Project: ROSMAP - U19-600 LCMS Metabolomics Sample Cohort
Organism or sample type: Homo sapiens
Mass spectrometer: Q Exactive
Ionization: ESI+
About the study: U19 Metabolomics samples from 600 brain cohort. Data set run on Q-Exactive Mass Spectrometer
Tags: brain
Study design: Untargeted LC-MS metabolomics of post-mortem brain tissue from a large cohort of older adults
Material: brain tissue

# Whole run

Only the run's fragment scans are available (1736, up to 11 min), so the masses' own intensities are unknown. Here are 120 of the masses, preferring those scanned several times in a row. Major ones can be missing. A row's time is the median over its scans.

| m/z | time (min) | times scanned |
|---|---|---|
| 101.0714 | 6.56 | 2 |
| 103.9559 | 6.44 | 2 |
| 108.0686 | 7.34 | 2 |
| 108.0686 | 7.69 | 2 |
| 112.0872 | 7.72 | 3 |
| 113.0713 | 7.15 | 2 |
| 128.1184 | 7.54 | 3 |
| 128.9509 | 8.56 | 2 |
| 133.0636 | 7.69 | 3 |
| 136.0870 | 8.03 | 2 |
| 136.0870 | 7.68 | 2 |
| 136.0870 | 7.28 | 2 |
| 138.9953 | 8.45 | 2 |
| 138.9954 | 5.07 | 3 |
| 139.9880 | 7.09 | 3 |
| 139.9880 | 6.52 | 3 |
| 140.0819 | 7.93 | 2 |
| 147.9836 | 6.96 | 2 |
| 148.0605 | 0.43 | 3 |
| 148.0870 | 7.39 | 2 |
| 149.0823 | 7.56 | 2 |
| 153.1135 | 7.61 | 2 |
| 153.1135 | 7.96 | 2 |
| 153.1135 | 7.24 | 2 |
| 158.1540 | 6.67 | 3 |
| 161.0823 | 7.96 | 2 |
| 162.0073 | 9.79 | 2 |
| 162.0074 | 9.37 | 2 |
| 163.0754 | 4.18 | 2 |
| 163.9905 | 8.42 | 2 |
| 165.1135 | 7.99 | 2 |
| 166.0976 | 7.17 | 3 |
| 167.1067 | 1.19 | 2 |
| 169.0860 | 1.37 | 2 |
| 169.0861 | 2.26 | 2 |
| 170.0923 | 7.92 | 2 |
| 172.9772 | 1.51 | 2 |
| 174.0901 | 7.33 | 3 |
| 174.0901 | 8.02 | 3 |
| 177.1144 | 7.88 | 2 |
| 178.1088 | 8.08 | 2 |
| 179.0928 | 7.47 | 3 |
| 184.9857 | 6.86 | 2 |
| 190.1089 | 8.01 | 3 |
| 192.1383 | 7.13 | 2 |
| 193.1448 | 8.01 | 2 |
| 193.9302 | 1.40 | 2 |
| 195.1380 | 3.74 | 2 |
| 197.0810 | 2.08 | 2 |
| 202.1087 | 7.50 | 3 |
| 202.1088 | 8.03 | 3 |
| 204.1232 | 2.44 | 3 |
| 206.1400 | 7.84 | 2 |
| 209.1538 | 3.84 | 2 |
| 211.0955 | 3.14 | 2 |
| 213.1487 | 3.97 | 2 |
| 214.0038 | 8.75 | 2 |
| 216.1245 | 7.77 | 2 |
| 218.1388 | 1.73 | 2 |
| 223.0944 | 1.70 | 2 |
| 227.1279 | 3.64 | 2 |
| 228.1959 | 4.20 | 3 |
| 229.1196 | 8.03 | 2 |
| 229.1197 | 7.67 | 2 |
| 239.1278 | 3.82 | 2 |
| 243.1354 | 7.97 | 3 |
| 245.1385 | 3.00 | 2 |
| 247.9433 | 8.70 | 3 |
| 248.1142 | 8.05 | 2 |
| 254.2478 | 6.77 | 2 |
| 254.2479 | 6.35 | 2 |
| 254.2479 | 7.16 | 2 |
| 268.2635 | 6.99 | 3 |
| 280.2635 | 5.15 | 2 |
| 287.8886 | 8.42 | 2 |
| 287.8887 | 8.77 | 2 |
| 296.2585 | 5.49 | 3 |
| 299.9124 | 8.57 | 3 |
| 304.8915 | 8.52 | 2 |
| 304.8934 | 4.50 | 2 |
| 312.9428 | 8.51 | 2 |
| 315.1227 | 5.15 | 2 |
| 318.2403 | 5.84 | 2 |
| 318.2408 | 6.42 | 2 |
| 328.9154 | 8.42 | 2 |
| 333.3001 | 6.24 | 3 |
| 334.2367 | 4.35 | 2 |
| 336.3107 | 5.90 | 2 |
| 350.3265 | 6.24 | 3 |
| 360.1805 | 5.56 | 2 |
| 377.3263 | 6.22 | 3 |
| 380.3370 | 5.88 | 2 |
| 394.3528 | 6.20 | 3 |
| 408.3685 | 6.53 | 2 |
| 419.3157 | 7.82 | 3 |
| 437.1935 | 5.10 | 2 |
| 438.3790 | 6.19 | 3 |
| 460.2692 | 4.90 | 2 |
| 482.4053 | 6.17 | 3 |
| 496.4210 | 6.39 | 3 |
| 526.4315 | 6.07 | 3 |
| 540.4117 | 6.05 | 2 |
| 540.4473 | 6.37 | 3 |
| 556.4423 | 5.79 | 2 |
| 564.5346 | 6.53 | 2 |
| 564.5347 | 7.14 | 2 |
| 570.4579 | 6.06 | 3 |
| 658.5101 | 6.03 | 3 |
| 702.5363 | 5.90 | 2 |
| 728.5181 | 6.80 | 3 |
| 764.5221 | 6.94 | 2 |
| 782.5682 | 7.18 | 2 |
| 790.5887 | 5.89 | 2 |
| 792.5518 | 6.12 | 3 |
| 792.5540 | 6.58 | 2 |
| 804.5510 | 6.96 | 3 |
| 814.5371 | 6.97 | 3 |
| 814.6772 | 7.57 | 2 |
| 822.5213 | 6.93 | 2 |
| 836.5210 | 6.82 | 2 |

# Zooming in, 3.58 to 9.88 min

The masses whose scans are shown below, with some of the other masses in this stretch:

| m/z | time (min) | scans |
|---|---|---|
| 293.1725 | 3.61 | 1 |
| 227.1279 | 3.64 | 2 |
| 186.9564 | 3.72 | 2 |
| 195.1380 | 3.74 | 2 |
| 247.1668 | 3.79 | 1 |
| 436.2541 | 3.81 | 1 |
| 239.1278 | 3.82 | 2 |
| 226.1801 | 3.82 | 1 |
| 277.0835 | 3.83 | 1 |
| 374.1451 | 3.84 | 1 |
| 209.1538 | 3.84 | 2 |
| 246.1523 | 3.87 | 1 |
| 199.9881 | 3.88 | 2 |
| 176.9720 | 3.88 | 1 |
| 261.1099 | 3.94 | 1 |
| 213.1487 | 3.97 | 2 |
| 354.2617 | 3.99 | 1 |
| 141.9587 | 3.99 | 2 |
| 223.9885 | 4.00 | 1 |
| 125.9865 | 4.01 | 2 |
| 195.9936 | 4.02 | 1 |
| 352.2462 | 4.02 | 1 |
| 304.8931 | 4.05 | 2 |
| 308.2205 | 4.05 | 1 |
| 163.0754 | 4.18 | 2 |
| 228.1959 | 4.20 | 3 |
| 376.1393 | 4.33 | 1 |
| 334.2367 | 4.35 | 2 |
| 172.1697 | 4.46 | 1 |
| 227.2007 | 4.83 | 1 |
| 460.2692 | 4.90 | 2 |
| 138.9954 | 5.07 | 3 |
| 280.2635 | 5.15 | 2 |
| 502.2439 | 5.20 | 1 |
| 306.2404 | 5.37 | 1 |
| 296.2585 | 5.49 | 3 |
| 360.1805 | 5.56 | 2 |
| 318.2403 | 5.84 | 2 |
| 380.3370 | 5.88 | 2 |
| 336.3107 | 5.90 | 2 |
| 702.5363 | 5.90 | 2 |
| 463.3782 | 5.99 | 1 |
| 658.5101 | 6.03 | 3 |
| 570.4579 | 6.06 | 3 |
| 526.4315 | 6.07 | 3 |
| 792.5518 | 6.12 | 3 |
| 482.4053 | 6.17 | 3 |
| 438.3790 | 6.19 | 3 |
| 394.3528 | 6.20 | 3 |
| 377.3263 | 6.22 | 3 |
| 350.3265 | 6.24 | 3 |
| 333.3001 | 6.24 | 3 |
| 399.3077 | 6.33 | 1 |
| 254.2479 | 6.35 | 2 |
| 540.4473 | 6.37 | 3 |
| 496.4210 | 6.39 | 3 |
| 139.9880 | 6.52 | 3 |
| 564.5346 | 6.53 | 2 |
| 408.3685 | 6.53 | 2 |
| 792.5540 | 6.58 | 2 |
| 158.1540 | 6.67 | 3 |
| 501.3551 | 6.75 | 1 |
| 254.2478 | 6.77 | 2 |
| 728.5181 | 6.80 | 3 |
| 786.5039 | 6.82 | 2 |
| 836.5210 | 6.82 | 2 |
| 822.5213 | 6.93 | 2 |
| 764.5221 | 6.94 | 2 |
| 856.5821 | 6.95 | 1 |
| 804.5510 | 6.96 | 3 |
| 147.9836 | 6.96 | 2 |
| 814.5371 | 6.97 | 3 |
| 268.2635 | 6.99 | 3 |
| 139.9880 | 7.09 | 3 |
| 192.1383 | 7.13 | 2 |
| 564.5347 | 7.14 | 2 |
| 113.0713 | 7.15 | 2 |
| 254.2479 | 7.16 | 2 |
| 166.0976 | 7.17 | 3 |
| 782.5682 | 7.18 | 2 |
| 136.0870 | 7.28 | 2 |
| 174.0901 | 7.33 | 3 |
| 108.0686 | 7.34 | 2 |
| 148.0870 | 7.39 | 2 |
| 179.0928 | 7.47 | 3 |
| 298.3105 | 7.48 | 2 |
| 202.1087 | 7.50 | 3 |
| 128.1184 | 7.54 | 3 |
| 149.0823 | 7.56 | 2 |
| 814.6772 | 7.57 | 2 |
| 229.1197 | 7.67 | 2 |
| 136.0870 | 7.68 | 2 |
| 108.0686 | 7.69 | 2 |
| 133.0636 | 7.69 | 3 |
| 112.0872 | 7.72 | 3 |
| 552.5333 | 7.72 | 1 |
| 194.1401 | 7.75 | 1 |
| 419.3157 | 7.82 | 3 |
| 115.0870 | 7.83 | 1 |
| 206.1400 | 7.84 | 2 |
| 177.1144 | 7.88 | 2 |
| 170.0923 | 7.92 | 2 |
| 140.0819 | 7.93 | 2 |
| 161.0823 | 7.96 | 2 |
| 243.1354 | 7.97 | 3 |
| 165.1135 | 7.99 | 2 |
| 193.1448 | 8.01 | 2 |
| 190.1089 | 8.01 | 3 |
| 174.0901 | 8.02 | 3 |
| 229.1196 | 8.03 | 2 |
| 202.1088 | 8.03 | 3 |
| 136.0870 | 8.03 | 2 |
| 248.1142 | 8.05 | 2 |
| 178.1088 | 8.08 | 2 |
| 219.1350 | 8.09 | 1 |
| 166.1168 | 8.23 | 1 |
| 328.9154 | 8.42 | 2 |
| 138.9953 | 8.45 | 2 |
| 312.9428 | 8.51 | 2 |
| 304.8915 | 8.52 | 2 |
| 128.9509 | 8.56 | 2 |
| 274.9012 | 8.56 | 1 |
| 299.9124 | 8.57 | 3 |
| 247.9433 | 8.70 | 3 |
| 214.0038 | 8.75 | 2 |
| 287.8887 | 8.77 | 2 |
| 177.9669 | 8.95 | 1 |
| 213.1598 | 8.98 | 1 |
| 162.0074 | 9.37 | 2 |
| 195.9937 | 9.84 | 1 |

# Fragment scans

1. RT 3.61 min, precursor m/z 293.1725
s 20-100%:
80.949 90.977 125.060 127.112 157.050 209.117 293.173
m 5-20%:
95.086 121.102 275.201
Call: The ion is C15H26NaO4+. This ion alone may not settle the call.
Peaks:
  m/z 293.173 C15H26NaO4+ precursor
  m/z 209.117 C12H17O3+
  m/z 157.050 C7H9O4+
  m/z 127.112 C8H15O+
  m/z 125.060 C7H9O2+
  m/z 121.102 C9H13+
  m/z 95.086 C7H11+

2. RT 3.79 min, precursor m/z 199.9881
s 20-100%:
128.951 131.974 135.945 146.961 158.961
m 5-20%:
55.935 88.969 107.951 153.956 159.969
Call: Reads as inorganic or metal-containing ion.

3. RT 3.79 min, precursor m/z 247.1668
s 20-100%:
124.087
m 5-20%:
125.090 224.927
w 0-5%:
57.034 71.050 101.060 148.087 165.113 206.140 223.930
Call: Best ion formula, uncertain: C12H19N6+.
Peaks:
  m/z 124.087 C6H10N3+

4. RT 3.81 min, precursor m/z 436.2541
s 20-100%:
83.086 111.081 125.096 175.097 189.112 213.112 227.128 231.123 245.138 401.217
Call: Best ion formula, uncertain: C20H38NO9+.
Peaks:
  m/z 401.217 C20H33O8+ loss of H2O + NH3
  m/z 245.138 C12H21O5+
  m/z 231.123 C11H19O5+
  m/z 227.128 C12H19O4+
  m/z 213.112 C11H17O4+
  m/z 189.112 C9H17O4+
  m/z 175.097 C8H15O4+
  m/z 125.096 C8H13O+
  m/z 111.081 C7H11O+
  m/z 83.086 C6H11+

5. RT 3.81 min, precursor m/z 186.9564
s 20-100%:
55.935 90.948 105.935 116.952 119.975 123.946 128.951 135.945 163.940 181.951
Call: Reads as inorganic or metal-containing ion.

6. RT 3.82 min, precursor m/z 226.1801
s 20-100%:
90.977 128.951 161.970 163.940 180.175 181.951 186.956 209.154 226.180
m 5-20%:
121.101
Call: The ion is C13H24NO2+. This scan alone may not settle the call. Much of the strong signal is not assigned to this ion.

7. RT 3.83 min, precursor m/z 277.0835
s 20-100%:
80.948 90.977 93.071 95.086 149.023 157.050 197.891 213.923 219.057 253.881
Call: Best ion formula, uncertain: C13H18KO4+. This ion alone may not settle the call.

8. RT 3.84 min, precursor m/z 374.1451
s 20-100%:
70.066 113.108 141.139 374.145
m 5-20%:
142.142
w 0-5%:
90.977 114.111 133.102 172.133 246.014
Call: [M+H]+ of prochlorperazine (C20H24ClN3S); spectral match. CN1CCN(CCCN2c3ccccc3Sc3ccc(Cl)cc32)CC1.
Peaks:
  m/z 374.145 C20H25ClN3S+ precursor
  m/z 246.014 C13H9ClNS+ (piece *CN1c2ccccc2Sc2ccc(Cl)cc21)
  m/z 141.139 C8H17N2+ (piece *CCCN1CCN(C)CC1)
  m/z 113.108 C6H13N2+ (piece *CN1CCN(C)CC1)
  m/z 70.066 C4H8N+

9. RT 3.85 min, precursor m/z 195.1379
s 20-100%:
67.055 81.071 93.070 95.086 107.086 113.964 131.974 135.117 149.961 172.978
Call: The ion is C12H19O2+.
Peaks:
  m/z 135.117 C10H15+ loss of C2H4O2
  m/z 107.086 C8H11+ loss of C4H8O2
  m/z 95.086 C7H11+
  m/z 93.070 C7H9+
  m/z 81.071 C6H9+
  m/z 67.055 C5H7+

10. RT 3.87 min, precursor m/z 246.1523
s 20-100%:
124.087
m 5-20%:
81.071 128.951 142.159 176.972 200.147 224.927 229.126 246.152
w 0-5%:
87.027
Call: The ion is C12H24NO2S+.

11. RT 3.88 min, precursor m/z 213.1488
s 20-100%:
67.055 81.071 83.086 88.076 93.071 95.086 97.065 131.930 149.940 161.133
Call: The ion is C12H21O3+.
Peaks:
  m/z 97.065 C6H9O+
  m/z 95.086 C7H11+
  m/z 93.071 C7H9+
  m/z 83.086 C6H11+
  m/z 81.071 C6H9+
  m/z 67.055 C5H7+

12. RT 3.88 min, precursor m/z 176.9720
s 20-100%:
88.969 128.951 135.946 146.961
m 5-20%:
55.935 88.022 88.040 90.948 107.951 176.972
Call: Reads as inorganic or metal-containing ion.

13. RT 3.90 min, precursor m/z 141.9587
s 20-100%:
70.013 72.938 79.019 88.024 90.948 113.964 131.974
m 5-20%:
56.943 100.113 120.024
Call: Reads as inorganic or metal-containing ion.

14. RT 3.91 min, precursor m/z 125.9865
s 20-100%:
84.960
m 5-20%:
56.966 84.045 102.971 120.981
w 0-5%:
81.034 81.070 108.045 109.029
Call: Probably not a sample metabolite as such: calcium adduct ion, CaC3H4NO2+.

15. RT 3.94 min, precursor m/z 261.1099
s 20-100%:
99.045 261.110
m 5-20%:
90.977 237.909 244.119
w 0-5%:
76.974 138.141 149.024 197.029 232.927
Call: The ion is C13H18NaO4+. This ion alone may not settle the call.

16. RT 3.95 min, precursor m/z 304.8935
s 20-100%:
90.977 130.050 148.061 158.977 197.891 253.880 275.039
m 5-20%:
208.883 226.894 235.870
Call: Reads as inorganic or metal-containing ion. This scan alone may not settle the call.

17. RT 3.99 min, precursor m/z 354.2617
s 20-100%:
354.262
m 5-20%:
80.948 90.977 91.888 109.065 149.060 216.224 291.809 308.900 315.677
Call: The ion is C18H37NNaO4+. This ion alone may not settle the call.

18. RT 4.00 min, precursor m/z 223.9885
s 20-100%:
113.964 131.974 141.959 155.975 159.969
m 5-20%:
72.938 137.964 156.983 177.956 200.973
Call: Reads as inorganic or metal-containing ion.

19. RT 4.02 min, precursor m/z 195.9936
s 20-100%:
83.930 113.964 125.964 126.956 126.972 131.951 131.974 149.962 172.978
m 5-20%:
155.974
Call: Reads as inorganic or metal-containing ion.

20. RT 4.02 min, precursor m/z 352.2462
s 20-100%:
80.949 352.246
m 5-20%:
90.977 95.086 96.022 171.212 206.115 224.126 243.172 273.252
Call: Best ion formula, uncertain: C18H35NNaO4+. This ion alone may not settle the call.

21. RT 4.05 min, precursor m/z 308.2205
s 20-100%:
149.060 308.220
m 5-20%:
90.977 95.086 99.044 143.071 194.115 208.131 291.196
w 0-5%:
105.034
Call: Best ion formula, uncertain: C16H31NNaO3+. This scan alone may not settle the call.
Peaks:
  m/z 308.220 C16H31NNaO3+ precursor
  m/z 208.131 C10H19NNaO2+
  m/z 194.115 C9H17NNaO2+
  m/z 143.071 C7H11O3+
  m/z 105.034 C7H5O+
  m/z 99.044 C5H7O2+
  m/z 95.086 C7H11+
Chance of each structure for C16H31NO3 [M+Na]+:
  Gly-C14:0, CCCCCCCCCCCCCC(=O)NCC(=O)O: 0.13
  other: 0.87

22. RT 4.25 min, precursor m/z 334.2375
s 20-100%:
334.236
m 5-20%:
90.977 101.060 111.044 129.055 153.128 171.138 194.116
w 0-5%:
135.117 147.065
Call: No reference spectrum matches. Candidate ion formulas, none certain: C20H32NO3+, score 0.50. The first would be C20H31NO3 as [M+H]+. If C20H32NO3+: peaks explained: 171.138 C10H19O2+, 153.128 C10H17O+, 135.117 C10H15+, 129.055 C6H9O3+, 111.044 C6H7O2+, 101.060 C5H9O2+.

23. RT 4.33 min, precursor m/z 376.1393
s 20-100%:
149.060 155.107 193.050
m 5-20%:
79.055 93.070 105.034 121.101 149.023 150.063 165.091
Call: Likely formula C19H18O7 ([M+NH4]+, ion C19H22NO7+). Likely class: Benzene and substituted derivatives.
Peaks:
  m/z 193.050 C10H9O4+
  m/z 165.091 C10H13O2+
  m/z 155.107 C9H15O2+
  m/z 149.060 C9H9O2+
  m/z 149.023 C8H5O3+
  m/z 121.101 C9H13+
  m/z 105.034 C7H5O+
  m/z 93.070 C7H9+
  m/z 79.055 C6H7+

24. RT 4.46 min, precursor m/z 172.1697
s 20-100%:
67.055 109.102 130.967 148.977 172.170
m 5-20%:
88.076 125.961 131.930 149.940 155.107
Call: Likely formula C10H21NO ([M+H]+, ion C10H22NO+).
Peaks:
  m/z 172.170 C10H22NO+ precursor
  m/z 109.102 C8H13+
  m/z 88.076 C4H10NO+ loss of C6H12
  m/z 67.055 C5H7+

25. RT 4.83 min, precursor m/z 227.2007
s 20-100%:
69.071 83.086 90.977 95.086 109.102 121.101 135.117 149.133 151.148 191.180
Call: The ion is C14H27O2+.
Peaks:
  m/z 191.180 C14H23+ loss of 2 H2O
  m/z 151.148 C11H19+ loss of C3H8O2
  m/z 149.133 C11H17+
  m/z 121.101 C9H13+
  m/z 109.102 C8H13+
  m/z 95.086 C7H11+
  m/z 83.086 C6H11+
  m/z 69.071 C5H9+

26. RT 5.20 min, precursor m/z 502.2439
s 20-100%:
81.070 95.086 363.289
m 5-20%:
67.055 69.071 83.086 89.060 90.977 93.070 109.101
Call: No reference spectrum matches. Formula: undetermined. Small ions: 109.101 C8H13+, 95.086 C7H11+, 93.070 C7H9+, 89.060 C4H9O2+, 83.086 C6H11+, 81.070 C6H9+.

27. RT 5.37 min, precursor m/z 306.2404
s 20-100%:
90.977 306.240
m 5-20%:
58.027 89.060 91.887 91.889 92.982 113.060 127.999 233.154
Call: The ion is C17H33NNaO2+. This ion alone may not settle the call.

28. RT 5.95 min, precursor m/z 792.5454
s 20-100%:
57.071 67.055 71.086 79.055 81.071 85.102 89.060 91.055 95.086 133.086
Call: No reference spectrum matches. Formula: undetermined. Small ions: 133.086 C6H13O3+, 95.086 C7H11+, 91.055 C7H7+, 89.060 C4H9O2+, 85.102 C6H13+, 81.071 C6H9+, 79.055 C6H7+. Commonly read as 133.086 (polyethylene glycol unit), 91.055 (benzyl or tropylium), 89.060 (polyethylene glycol unit), though other structures fit.

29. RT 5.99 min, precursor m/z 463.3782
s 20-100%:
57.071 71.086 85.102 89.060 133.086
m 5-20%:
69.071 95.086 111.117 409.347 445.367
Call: Likely formula C29H50O4 ([M+H]+, ion C29H51O4+).
Peaks:
  m/z 409.347 C29H45O+ loss of 3 H2O
  m/z 111.117 C8H15+
  m/z 95.086 C7H11+
  m/z 85.102 C6H13+
  m/z 71.086 C5H11+
  m/z 69.071 C5H9+
  m/z 57.071 C4H9+
Chance of each structure for C29H50O4 [M+H]+:
  CCC(CCC(C)C1CCC2C3COC(=O)C4CC(O)C(O)CC4(C)C3CCC12C)C(C)C: 0.11
  other: 0.89

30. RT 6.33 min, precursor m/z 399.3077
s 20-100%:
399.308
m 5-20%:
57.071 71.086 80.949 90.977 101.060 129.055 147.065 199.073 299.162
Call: Likely formula C21H44O5 ([M+Na]+, ion C21H44NaO5+). This ion alone may not settle the call.
Peaks:
  m/z 399.308 C21H44NaO5+ precursor
  m/z 147.065 C6H11O4+
  m/z 129.055 C6H9O3+
  m/z 101.060 C5H9O2+
  m/z 71.086 C5H11+
  m/z 57.071 C4H9+

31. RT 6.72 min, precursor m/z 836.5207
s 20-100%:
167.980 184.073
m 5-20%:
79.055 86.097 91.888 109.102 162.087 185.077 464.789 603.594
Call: Formula only (level 4): ion C49H75NO8P+; adduct uncertain.
Peaks:
  m/z 184.073 C5H15NO4P+
  m/z 109.102 C8H13+
  m/z 86.097 C5H12N+
  m/z 79.055 C6H7+

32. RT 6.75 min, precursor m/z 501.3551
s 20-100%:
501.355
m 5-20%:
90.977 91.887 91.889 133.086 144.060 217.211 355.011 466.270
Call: The ion is C29H50NaO5+. This ion alone may not settle the call.

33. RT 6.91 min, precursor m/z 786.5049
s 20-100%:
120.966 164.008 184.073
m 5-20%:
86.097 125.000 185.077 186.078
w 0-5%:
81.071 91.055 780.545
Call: Best ion formula, uncertain: C43H74NNaO8P+.
Peaks:
  m/z 164.008 C2H8NNaO4P+
  m/z 91.055 C7H7+
  m/z 86.097 C5H12N+

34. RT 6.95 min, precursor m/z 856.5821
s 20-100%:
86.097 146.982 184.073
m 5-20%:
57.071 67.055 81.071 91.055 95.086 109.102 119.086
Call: Probably PC 40:6, C48H84NO8P, as [M+Na]+.
Peaks:
  m/z 146.982 C2H5NaO4P+
  m/z 119.086 C9H11+
  m/z 109.102 C8H13+
  m/z 95.086 C7H11+
  m/z 91.055 C7H7+
  m/z 86.097 C5H12N+
  m/z 81.071 C6H9+
  m/z 67.055 C5H7+
  m/z 57.071 C4H9+

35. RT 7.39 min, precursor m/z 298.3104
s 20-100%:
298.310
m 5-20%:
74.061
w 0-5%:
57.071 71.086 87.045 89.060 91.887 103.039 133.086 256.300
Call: Likely formula C19H39NO ([M+H]+, ion C19H40NO+).
Peaks:
  m/z 298.310 C19H40NO+ precursor
  m/z 256.300 C17H38N+ loss of C2H2O
  m/z 74.061 C3H8NO+
  m/z 71.086 C5H11+
  m/z 57.071 C4H9+
Chance of each structure for C19H39NO [M+H]+:
  N-hexadecyl-N-methylacetamide, CCCCCCCCCCCCCCCCN(C)C(C)=O: 0.14
  other: 0.86

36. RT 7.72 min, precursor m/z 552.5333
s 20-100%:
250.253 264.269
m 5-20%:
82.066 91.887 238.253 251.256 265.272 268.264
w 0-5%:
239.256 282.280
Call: Lipid: Cer 35:1;O2 (C35H69NO3, [M+H]+). Sum composition; the individual chains are not resolved.
Peaks:
  m/z 268.264 C17H34NO+
  m/z 264.269 C18H34N+
  m/z 250.253 C17H32N+
  m/z 238.253 C16H32N+
  m/z 82.066 C5H8N+

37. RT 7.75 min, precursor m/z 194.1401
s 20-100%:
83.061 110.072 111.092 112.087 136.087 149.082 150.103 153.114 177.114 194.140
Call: The ion is C9H16N5+.
Peaks:
  m/z 194.140 C9H16N5+ precursor
  m/z 153.114 C7H13N4+ loss of C2H3N
  m/z 150.103 C8H12N3+ loss of CH4N2
  m/z 149.082 C7H9N4+ loss of C2H7N
  m/z 136.087 C7H10N3+ loss of C2H6N2
  m/z 112.087 C5H10N3+ loss of C4H6N2
  m/z 111.092 C6H11N2+ loss of C3H5N3
  m/z 110.072 C5H8N3+ loss of C4H8N2
  m/z 83.061 C4H7N2+

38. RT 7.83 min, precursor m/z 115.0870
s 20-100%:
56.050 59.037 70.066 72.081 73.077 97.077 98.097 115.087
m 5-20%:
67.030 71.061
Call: Likely formula C5H10N2O ([M+H]+, ion C5H11N2O+).
Peaks:
  m/z 115.087 C5H11N2O+ precursor
  m/z 97.077 C5H9N2+ loss of H2O
  m/z 73.077 C3H9N2+ loss of C2H2O
  m/z 72.081 C4H10N+ loss of HNCO
  m/z 71.061 C3H7N2+ loss of C2H4O
  m/z 70.066 C4H8N+ loss of CH3NO
  m/z 67.030 C3H3N2+
  m/z 56.050 C3H6N+ loss of C2H5NO

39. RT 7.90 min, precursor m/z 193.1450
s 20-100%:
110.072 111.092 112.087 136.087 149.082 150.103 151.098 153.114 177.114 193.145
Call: The ion is C10H17N4+. This ion alone may not settle the call.
Peaks:
  m/z 193.145 C10H17N4+ precursor
  m/z 153.114 C7H13N4+ loss of C3H4
  m/z 151.098 C7H11N4+ loss of C3H6
  m/z 150.103 C8H12N3+ loss of C2H5N
  m/z 149.082 C7H9N4+ loss of C3H8
  m/z 136.087 C7H10N3+ loss of C3H7N
  m/z 112.087 C5H10N3+ loss of C5H7N
  m/z 111.092 C6H11N2+ loss of C4H6N2
  m/z 110.072 C5H8N3+ loss of C5H9N

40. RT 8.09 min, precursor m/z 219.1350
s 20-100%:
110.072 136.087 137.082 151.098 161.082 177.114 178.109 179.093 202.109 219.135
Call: The ion is C10H15N6+.
Peaks:
  m/z 219.135 C10H15N6+ precursor
  m/z 202.109 C10H12N5+ loss of NH3
  m/z 178.109 C8H12N5+ loss of C2H3N
  m/z 161.082 C8H9N4+ loss of C2H6N2
  m/z 151.098 C7H11N4+ loss of C3H4N2
  m/z 137.082 C6H9N4+ loss of C4H6N2
  m/z 136.087 C7H10N3+ loss of C3H5N3
  m/z 110.072 C5H8N3+

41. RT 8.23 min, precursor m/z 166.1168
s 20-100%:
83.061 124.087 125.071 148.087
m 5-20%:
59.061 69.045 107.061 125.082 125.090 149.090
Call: The ion is C8H13N4+. The selected precursor is its M+1 isotope peak.

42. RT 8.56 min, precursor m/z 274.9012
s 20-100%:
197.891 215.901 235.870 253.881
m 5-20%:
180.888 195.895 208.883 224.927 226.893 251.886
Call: Reads as inorganic or metal-containing ion.

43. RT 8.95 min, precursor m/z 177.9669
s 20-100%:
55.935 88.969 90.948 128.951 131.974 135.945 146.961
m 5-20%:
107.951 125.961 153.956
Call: Reads as inorganic or metal-containing ion.

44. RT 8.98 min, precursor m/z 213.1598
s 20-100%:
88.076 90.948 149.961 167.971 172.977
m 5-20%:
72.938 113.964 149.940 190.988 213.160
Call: Best ion formula, uncertain: C11H21N2O2+. Much of the strong signal is not assigned to this ion.

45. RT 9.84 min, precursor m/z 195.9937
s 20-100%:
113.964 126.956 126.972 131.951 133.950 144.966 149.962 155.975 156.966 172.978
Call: Reads as inorganic or metal-containing ion.

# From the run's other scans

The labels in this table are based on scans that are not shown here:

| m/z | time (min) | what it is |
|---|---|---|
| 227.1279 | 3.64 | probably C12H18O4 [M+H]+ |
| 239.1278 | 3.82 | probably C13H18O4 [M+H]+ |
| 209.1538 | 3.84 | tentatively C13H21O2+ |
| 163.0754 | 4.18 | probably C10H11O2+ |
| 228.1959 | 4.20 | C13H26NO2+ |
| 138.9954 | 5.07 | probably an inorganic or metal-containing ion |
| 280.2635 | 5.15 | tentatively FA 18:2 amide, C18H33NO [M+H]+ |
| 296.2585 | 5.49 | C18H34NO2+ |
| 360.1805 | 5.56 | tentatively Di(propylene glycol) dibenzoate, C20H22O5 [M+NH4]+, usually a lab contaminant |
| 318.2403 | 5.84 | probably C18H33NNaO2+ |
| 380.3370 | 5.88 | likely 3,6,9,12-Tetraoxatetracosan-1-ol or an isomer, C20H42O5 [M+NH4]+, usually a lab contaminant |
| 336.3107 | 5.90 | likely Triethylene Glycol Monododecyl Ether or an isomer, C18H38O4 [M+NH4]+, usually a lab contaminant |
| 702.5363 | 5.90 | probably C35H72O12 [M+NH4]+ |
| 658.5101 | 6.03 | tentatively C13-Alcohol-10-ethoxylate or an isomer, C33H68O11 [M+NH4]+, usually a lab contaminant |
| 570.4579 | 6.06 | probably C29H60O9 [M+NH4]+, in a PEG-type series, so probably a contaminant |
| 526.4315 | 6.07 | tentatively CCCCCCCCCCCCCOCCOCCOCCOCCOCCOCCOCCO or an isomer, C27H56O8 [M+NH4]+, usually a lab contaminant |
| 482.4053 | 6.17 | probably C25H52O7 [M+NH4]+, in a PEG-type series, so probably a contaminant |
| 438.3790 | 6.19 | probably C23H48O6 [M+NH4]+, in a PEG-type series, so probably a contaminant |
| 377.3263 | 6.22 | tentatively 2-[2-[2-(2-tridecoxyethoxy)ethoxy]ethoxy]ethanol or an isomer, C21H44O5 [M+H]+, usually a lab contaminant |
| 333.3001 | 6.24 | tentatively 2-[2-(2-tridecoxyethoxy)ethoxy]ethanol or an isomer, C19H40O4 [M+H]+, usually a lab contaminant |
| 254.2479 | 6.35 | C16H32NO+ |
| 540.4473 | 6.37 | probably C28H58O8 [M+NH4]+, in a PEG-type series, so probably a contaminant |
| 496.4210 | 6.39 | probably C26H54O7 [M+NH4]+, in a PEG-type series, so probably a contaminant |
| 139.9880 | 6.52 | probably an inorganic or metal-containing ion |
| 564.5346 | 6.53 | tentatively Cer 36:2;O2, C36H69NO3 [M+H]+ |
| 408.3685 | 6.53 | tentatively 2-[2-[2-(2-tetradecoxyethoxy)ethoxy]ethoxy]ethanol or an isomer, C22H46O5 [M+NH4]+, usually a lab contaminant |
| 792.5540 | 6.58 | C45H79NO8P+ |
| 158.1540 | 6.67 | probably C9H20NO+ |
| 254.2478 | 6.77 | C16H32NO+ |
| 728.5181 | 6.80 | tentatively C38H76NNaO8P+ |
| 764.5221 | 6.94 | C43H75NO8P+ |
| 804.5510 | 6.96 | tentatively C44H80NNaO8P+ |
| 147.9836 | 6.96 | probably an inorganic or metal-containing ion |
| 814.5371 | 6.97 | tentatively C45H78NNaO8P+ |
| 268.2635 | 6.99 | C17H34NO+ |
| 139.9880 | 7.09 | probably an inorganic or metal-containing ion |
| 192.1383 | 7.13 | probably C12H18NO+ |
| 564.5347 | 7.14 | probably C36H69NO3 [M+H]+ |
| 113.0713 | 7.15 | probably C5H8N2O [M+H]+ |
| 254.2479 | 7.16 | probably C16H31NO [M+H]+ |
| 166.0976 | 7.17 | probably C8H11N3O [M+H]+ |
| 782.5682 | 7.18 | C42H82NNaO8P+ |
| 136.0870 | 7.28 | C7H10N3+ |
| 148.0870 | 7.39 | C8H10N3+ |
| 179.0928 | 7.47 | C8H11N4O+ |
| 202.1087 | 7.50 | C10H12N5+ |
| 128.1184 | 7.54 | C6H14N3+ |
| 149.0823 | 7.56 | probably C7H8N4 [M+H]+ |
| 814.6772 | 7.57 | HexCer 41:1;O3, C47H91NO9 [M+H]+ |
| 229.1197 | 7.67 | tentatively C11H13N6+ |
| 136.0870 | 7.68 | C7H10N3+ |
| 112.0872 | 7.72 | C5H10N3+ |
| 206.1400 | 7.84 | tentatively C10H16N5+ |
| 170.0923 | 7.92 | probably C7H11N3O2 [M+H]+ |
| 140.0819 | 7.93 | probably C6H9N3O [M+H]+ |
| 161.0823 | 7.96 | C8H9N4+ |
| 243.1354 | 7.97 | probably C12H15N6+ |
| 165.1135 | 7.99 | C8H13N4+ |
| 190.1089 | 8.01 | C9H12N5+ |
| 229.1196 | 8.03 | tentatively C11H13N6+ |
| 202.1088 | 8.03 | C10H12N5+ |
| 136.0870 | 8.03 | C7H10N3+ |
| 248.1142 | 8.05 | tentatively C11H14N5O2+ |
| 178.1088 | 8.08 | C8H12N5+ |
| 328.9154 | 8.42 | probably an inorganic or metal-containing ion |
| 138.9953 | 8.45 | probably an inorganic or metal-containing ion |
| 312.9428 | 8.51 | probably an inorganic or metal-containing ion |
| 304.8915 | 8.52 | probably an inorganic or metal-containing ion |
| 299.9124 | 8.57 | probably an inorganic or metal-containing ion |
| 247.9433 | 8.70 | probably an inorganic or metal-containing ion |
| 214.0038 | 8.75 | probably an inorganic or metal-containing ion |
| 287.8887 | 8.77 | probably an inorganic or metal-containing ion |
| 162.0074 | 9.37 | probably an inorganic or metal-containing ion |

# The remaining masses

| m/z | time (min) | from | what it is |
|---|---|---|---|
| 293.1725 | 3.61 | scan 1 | probably C15H26NaO4+ |
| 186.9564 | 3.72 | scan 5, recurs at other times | probably an inorganic or metal-containing ion (perhaps background, or a peak's tail) |
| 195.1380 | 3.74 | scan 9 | C12H19O2+ |
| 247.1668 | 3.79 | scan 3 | tentatively C12H19N6+ |
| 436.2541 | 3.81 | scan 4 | tentatively C20H38NO9+ |
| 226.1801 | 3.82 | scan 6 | probably C13H24NO2+ (the spectrum may be mixed) |
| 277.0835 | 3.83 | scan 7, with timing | probably [M+K]+ of the molecule that gives 239.1278 (C13H18O4) |
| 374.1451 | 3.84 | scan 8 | putatively prochlorperazine, C20H24ClN3S [M+H]+ |
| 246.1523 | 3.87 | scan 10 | probably C12H24NO2S+ |
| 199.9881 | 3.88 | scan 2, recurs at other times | probably an inorganic or metal-containing ion (perhaps background, or a peak's tail) |
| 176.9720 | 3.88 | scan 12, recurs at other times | probably an inorganic or metal-containing ion (perhaps background, or a peak's tail) |
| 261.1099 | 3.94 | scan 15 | probably C13H18NaO4+ |
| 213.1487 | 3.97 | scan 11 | C12H21O3+ |
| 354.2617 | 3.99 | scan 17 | probably C18H37NNaO4+ |
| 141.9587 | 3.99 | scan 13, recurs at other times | probably an inorganic or metal-containing ion (perhaps background, or a peak's tail) |
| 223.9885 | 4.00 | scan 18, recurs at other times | probably an inorganic or metal-containing ion (perhaps background, or a peak's tail) |
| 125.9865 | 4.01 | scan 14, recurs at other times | probably a calcium adduct ion (perhaps background, or a peak's tail) |
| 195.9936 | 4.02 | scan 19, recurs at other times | probably an inorganic or metal-containing ion (perhaps background, or a peak's tail) |
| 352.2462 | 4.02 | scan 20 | tentatively C18H35NNaO4+ |
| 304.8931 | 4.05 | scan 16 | probably an inorganic or metal-containing ion |
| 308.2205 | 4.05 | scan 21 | tentatively C16H31NNaO3+ |
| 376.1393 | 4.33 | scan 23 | probably C19H18O7 [M+NH4]+ |
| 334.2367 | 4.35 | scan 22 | not assigned |
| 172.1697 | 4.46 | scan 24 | probably C10H21NO [M+H]+ |
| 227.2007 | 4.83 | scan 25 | C14H27O2+ |
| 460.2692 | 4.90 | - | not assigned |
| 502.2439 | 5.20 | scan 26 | not assigned |
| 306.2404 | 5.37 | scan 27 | probably C17H33NNaO2+ |
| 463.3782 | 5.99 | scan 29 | probably C29H50O4 [M+H]+ |
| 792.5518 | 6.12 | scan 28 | not assigned |
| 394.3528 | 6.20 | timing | probably [M+NH4]+ of the molecule that gives 377.3263 (C21H44O5), usually a lab contaminant |
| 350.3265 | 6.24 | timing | probably [M+NH4]+ of the molecule that gives 333.3001 (tentatively 2-[2-(2-tridecoxyethoxy)ethoxy]ethanol or an isomer), usually a lab contaminant |
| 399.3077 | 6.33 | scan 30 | probably C21H44O5 [M+Na]+ |
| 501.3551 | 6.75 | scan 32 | probably C29H50NaO5+ |
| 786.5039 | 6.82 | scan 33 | tentatively C43H74NNaO8P+ |
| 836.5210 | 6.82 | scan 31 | C49H75NO8P+ |
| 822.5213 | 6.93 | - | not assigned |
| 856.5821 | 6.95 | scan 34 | likely PC 40:6, C48H84NO8P [M+Na]+ |
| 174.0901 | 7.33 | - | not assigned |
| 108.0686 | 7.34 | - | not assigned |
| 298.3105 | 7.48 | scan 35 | probably C19H39NO [M+H]+ |
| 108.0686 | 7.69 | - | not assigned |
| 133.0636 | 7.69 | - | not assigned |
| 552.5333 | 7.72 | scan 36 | Cer 35:1;O2, C35H69NO3 [M+H]+ |
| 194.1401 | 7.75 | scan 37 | C9H16N5+ |
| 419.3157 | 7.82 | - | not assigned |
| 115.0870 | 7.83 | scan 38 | probably C5H10N2O [M+H]+ |
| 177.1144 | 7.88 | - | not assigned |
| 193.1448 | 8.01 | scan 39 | probably C10H17N4+ |
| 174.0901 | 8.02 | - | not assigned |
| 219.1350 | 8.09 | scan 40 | C10H15N6+ |
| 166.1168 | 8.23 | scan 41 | perhaps an isotope peak of C8H13N4+ |
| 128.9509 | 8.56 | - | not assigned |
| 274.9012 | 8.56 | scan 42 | probably an inorganic or metal-containing ion |
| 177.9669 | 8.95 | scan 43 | probably an inorganic or metal-containing ion |
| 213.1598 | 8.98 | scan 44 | tentatively C11H21N2O2+ (the spectrum may be mixed) |
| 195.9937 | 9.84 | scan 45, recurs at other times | probably an inorganic or metal-containing ion (perhaps background, or a peak's tail) |

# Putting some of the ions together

- At 3.82 min, 2 masses probably come from one molecule, C13H18O4: 239.1278 [M+H]+ and 277.0835 [M+K]+.
- At 6.22 min, 2 masses probably come from one molecule, tentatively 2-[2-[2-(2-tridecoxyethoxy)ethoxy]ethoxy]ethanol or an isomer (C21H44O5), usually a lab contaminant: 377.3263 [M+H]+ and 394.3528 [M+NH4]+.
- At 6.24 min, 2 masses probably come from one molecule, tentatively 2-[2-(2-tridecoxyethoxy)ethoxy]ethanol or an isomer (C19H40O4), usually a lab contaminant: 333.3001 [M+H]+ and 350.3265 [M+NH4]+.